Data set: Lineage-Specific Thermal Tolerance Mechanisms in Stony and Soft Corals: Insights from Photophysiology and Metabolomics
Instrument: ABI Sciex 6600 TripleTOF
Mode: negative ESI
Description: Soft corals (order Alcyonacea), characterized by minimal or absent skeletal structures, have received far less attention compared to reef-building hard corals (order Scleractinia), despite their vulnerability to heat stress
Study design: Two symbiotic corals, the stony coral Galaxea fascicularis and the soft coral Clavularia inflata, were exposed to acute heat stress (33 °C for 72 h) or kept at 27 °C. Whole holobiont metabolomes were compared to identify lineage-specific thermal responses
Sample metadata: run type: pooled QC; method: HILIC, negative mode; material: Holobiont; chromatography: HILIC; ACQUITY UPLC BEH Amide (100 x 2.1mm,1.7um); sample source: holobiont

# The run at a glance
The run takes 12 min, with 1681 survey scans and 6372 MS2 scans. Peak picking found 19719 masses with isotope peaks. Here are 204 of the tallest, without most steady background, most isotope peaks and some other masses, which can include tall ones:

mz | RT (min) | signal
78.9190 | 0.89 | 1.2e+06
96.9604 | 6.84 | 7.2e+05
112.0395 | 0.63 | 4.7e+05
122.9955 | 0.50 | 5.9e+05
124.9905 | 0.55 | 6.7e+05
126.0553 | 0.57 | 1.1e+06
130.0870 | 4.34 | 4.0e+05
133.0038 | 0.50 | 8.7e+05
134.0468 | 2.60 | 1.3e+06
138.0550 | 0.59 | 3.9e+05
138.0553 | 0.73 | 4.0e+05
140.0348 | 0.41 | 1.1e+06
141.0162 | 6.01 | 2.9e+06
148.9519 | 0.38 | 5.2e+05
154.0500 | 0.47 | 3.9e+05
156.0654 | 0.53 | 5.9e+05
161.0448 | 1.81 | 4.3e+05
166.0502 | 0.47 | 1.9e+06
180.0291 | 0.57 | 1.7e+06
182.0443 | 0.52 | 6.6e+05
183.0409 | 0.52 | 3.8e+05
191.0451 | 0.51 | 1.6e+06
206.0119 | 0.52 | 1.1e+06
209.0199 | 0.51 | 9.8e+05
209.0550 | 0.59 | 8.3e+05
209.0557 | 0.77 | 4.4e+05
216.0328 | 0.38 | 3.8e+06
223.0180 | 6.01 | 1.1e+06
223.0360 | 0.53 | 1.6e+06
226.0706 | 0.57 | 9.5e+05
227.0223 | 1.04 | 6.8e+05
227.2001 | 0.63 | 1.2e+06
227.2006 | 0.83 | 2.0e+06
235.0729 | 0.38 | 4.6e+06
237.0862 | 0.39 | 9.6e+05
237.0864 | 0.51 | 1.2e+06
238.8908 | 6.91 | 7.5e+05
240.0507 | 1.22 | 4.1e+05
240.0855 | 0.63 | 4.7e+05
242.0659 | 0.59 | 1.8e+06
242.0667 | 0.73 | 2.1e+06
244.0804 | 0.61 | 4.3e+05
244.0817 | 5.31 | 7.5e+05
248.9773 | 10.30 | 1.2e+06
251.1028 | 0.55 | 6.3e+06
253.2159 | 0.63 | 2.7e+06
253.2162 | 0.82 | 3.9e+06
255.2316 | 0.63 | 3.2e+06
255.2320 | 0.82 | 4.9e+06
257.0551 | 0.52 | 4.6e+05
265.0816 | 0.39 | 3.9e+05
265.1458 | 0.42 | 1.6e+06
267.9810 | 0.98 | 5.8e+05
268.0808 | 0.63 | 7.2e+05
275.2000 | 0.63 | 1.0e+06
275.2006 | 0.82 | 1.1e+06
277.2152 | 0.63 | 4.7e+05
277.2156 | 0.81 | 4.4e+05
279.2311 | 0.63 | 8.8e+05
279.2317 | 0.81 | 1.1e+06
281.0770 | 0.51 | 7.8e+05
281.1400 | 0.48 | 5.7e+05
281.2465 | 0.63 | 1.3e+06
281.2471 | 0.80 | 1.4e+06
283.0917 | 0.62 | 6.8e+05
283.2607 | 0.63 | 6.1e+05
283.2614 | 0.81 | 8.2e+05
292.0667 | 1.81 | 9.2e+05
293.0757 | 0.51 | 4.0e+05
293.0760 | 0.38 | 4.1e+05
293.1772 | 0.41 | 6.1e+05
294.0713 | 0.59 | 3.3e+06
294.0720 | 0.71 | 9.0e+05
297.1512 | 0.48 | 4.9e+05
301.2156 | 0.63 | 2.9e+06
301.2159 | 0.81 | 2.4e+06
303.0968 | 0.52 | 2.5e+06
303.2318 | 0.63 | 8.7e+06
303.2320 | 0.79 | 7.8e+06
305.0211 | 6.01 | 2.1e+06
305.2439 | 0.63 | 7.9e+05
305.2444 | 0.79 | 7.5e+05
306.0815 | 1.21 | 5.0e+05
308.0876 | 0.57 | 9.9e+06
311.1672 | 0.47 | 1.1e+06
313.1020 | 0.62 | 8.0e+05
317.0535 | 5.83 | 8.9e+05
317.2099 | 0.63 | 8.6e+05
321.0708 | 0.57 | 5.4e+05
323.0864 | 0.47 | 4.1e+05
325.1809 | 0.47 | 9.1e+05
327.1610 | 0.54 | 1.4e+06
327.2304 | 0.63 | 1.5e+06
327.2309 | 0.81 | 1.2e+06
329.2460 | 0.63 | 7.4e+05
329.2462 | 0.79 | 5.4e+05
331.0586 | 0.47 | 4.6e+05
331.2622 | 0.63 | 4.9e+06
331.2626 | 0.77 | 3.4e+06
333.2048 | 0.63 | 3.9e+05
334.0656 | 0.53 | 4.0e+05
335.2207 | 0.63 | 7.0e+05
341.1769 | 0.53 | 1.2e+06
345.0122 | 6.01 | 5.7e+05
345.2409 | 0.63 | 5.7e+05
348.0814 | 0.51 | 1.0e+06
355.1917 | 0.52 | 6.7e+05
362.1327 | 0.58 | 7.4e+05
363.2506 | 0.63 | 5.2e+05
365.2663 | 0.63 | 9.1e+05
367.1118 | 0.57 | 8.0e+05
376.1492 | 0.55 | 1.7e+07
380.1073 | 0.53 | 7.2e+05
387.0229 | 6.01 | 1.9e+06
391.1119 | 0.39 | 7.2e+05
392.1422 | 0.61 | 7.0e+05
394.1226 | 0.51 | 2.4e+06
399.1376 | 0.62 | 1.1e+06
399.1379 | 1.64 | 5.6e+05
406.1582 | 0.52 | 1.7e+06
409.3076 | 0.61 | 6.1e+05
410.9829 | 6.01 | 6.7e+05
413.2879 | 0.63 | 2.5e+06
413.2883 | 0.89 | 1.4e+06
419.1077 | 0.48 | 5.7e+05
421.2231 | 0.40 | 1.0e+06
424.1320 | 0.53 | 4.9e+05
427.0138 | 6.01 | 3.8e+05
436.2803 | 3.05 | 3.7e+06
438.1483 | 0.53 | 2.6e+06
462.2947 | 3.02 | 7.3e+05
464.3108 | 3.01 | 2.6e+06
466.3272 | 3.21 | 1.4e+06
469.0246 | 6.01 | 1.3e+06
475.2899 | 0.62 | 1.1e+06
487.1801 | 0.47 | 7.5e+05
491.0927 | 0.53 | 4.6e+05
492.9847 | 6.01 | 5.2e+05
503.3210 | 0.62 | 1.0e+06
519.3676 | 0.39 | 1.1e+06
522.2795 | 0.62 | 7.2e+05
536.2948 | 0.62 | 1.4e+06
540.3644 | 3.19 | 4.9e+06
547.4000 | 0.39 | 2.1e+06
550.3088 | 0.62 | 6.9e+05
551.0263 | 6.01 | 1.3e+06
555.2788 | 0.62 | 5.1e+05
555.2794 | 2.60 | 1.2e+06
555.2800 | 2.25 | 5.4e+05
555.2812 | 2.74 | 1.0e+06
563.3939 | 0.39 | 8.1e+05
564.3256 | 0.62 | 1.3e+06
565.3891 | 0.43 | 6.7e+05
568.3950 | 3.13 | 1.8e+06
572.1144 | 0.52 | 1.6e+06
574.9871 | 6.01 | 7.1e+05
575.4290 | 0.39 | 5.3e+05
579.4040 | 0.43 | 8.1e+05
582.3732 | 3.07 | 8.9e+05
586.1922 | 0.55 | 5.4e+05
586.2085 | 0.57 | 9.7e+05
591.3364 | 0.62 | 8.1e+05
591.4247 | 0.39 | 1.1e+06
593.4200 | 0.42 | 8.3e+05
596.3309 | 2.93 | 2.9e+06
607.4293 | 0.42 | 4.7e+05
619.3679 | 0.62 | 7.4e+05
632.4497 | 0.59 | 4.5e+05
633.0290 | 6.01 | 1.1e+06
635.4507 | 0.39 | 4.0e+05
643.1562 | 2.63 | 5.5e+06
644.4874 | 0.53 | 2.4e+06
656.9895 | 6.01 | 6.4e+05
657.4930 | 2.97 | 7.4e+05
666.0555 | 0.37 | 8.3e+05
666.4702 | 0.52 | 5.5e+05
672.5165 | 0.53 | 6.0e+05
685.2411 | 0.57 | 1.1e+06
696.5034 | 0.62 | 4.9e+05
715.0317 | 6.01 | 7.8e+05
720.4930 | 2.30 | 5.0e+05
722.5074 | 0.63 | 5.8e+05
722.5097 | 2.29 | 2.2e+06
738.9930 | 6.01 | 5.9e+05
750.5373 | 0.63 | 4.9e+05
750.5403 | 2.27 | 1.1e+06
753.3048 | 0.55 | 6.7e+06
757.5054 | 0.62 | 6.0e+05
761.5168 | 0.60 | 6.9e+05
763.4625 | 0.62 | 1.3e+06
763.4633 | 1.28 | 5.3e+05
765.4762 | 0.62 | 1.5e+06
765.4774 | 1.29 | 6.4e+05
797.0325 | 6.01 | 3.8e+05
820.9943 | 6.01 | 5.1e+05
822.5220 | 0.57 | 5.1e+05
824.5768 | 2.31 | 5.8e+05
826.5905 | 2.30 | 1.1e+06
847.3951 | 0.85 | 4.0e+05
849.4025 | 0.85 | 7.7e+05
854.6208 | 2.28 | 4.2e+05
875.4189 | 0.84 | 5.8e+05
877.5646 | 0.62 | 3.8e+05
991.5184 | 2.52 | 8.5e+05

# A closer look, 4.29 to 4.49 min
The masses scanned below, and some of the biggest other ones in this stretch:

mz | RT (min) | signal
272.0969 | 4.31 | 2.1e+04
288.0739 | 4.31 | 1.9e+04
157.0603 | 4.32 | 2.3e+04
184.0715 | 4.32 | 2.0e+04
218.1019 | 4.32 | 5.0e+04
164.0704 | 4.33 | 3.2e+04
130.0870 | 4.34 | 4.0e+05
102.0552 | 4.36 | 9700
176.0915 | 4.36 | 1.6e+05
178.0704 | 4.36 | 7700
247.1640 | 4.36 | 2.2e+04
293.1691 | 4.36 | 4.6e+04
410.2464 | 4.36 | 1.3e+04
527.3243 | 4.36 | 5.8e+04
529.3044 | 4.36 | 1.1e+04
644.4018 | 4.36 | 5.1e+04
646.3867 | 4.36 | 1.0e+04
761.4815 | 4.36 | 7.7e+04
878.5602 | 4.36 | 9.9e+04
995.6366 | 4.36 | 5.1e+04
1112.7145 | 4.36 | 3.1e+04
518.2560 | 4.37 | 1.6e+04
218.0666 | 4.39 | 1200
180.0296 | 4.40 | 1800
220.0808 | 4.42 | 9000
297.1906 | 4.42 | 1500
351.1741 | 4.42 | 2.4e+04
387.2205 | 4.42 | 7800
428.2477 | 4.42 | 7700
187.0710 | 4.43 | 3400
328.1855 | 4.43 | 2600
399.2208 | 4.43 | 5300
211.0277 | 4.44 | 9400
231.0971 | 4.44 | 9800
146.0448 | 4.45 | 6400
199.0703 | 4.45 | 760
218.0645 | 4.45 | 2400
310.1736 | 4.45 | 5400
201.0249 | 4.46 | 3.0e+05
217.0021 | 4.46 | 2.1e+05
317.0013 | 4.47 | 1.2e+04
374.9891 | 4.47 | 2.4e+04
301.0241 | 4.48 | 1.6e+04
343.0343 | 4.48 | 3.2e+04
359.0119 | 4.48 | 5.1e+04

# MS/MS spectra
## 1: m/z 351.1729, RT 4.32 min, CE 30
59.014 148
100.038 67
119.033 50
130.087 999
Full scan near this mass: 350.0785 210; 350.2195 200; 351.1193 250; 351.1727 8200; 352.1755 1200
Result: Best ion formula, uncertain: C14H27N2O8-.
Peaks: 59.014: C2H3O2-; 119.033: C4H7O4-; 130.087: C6H12NO2-

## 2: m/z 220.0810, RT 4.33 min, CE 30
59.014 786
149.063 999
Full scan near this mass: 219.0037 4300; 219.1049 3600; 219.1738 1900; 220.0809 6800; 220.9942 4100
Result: The ion is C8H14NO6-. A better scan would help confirm this. Much of the strong signal is not assigned to this ion.

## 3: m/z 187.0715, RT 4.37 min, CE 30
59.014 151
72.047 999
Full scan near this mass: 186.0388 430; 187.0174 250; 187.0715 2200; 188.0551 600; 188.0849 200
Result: C7H11N2O4-; most likely C7H12N2O4 as [M-H]-. No structure assigned. A better scan would help confirm this.
Peaks: 59.014: C2H3O2-; 72.047: C3H6NO-

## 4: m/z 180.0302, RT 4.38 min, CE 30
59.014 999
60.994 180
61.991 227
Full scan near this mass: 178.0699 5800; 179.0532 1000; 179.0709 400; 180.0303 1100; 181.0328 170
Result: Best ion formula, uncertain: C8H6NO4-.
Peaks: 59.014: C2H3O2-; 60.994: CHO3-

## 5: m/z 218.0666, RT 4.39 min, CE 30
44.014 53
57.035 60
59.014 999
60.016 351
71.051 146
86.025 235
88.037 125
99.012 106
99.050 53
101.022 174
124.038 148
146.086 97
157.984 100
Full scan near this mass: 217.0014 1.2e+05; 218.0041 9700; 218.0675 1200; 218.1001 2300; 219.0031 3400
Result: By mass alone: 86.025 C3H4NO2-, 59.014 C2H3O2-, 57.035 C3H5O-. Formula: undetermined. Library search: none. The spectrum may be mixed.

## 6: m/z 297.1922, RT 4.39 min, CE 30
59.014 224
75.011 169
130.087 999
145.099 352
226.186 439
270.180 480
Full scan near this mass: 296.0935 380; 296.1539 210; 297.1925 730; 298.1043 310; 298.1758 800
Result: Losses from the precursor: HCN to 270.180. By mass alone: 59.014 C2H3O2-. Formula: undetermined. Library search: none.

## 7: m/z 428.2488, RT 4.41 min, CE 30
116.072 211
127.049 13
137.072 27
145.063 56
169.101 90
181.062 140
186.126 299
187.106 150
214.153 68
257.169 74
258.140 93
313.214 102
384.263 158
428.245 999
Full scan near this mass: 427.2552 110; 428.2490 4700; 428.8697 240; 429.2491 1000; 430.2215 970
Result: Losses from the precursor: CO2 to 384.263. By mass alone: 116.072 C5H10NO2-. Formula: undetermined. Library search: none.

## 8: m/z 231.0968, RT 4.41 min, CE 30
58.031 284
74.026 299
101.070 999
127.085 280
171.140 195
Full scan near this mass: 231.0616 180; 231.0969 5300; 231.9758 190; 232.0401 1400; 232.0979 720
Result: Best ion formula, uncertain: C9H15N2O5-. A better scan would help confirm this.

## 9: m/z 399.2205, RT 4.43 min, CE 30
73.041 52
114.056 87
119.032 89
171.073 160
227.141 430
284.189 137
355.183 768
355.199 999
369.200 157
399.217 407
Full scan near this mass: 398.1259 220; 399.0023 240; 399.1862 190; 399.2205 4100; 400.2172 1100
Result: C18H31N4O6-; most likely C18H32N4O6 as [M-H]-. No structure assigned. Likely class: Polypeptides. A better scan would help confirm this.
Peaks: 73.041: C2H5N2O-; 114.056: C5H8NO2-; 227.141: C11H19N2O3-; 284.189: C15H26NO4-; 355.183: C17H27N2O6- loss of CH4N2; 355.199: C16H27N4O5- loss of C2H4O

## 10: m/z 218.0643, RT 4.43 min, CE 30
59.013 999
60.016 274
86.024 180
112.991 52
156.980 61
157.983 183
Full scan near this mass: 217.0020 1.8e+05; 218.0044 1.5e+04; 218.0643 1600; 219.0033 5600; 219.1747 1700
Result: By mass alone: 86.024 C3H4NO2-, 59.013 C2H3O2-. Ranked ion formulas (unconfirmed): C8H12NO6-, score 0.21. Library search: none. The spectrum may be mixed.

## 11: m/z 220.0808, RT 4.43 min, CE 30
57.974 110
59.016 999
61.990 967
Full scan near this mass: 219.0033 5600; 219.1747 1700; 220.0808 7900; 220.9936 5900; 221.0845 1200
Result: Best ion formula, uncertain: C8H14NO6-. A better scan would help confirm this. Much of the strong signal is not assigned to this ion.

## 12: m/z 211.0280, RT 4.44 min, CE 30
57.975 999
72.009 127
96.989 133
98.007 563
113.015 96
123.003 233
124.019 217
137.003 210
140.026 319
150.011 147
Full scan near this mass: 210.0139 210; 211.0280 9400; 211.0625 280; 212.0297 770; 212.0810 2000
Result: C7H7N4O2S-; most likely C7H8N4O2S as [M-H]-. No structure assigned.
Peaks: 57.975: CNS-; 72.009: C2H2NO2-; 98.007: C4H4NS-; 123.003: C5H3N2S- loss of C2H4N2O2; 150.011: C6H4N3S- loss of CH3NO2

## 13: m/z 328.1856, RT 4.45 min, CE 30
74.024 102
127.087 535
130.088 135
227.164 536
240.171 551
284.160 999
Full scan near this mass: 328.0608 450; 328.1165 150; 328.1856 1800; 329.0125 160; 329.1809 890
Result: Best ion formula, uncertain: C15H26N3O5-. Another ion of the same compound would help confirm this.
Peaks: 74.024: C2H4NO2-; 127.087: C6H11N2O-; 130.088: C6H12NO2-; 227.164: C13H23O3-; 240.171: C12H22N3O2- loss of C3H4O3; 284.160: C13H22N3O4- loss of C2H4O

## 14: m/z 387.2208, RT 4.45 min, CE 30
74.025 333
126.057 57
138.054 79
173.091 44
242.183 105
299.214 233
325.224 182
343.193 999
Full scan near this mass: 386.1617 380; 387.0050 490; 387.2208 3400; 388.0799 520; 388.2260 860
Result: The ion is C17H31N4O6-. A better scan would help confirm this. Much of the strong signal is not assigned to this ion.

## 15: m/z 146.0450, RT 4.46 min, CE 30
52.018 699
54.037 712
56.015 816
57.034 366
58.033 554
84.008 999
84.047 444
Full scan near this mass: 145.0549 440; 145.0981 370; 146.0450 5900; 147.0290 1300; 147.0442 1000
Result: C5H8NO4-; most likely C5H9NO4 as [M-H]-. No structure assigned.
Candidates for C5H9NO4 [M-H]-, with the chance of each: 12% 2-formamido-3-hydroxybutanoic acid, CC(O)C(NC=O)C(=O)O; 5% 4-[(1R)-1,2-dihydroxyethyl]-1,3-oxazolidin-2-one, O=C1NC(C(O)CO)CO1; 83% other
Peaks: 52.018: C3H2N- loss of C2H6O4; 54.037: C3H4N- loss of C2H4O4; 56.015: C2H2NO- loss of C3H6O3; 57.034: C3H5O- loss of C2H3NO3; 84.008: C3H2NO2- loss of C2H6O2

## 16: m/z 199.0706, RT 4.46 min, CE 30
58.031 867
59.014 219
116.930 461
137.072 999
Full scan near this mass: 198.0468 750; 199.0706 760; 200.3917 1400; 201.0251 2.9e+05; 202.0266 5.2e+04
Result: Best ion formula, uncertain: C8H11N2O4-. The spectrum may be mixed.
Peaks: 58.031: C2H4NO-; 59.014: C2H3O2-; 137.072: C7H9N2O- loss of CH2O3

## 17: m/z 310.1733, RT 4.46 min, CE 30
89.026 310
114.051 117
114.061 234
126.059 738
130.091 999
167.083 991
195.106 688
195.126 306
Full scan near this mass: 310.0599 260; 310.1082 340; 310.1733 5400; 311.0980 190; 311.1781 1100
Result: Best ion formula, uncertain: C15H24N3O4-. A better scan would help confirm this.
Peaks: 167.083: C8H11N2O2-

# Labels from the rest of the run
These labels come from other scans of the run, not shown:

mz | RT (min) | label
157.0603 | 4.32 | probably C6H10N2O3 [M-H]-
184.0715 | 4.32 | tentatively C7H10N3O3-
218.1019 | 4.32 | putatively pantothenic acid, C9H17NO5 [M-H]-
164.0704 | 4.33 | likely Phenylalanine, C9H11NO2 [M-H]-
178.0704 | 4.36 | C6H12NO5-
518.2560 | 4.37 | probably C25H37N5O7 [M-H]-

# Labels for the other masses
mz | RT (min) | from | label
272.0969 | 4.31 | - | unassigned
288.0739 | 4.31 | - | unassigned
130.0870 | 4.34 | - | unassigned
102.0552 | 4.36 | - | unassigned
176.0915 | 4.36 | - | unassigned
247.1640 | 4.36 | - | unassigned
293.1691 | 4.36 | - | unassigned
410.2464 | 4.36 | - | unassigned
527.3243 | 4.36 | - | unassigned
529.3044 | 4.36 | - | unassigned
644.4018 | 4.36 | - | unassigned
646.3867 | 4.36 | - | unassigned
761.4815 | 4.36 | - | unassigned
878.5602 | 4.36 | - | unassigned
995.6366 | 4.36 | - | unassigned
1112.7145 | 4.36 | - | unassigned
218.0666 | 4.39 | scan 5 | unassigned
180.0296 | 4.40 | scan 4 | tentatively C8H6NO4-
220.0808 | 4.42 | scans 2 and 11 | probably C8H14NO6- (the spectrum may be mixed)
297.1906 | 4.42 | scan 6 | unassigned
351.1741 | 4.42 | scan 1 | tentatively C14H27N2O8-
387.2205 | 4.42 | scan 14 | probably C17H31N4O6- (the spectrum may be mixed)
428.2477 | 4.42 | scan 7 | unassigned
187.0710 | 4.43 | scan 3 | probably C7H12N2O4 [M-H]-
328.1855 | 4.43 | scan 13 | tentatively C15H26N3O5-
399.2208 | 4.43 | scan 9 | probably C18H32N4O6 [M-H]-
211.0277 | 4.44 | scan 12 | probably C7H8N4O2S [M-H]-
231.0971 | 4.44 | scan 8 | tentatively C9H15N2O5-
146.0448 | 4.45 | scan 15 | probably C5H9NO4 [M-H]-
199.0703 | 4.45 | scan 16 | tentatively C8H11N2O4- (the spectrum may be mixed)
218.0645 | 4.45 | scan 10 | unassigned
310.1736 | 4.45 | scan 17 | tentatively C15H24N3O4-
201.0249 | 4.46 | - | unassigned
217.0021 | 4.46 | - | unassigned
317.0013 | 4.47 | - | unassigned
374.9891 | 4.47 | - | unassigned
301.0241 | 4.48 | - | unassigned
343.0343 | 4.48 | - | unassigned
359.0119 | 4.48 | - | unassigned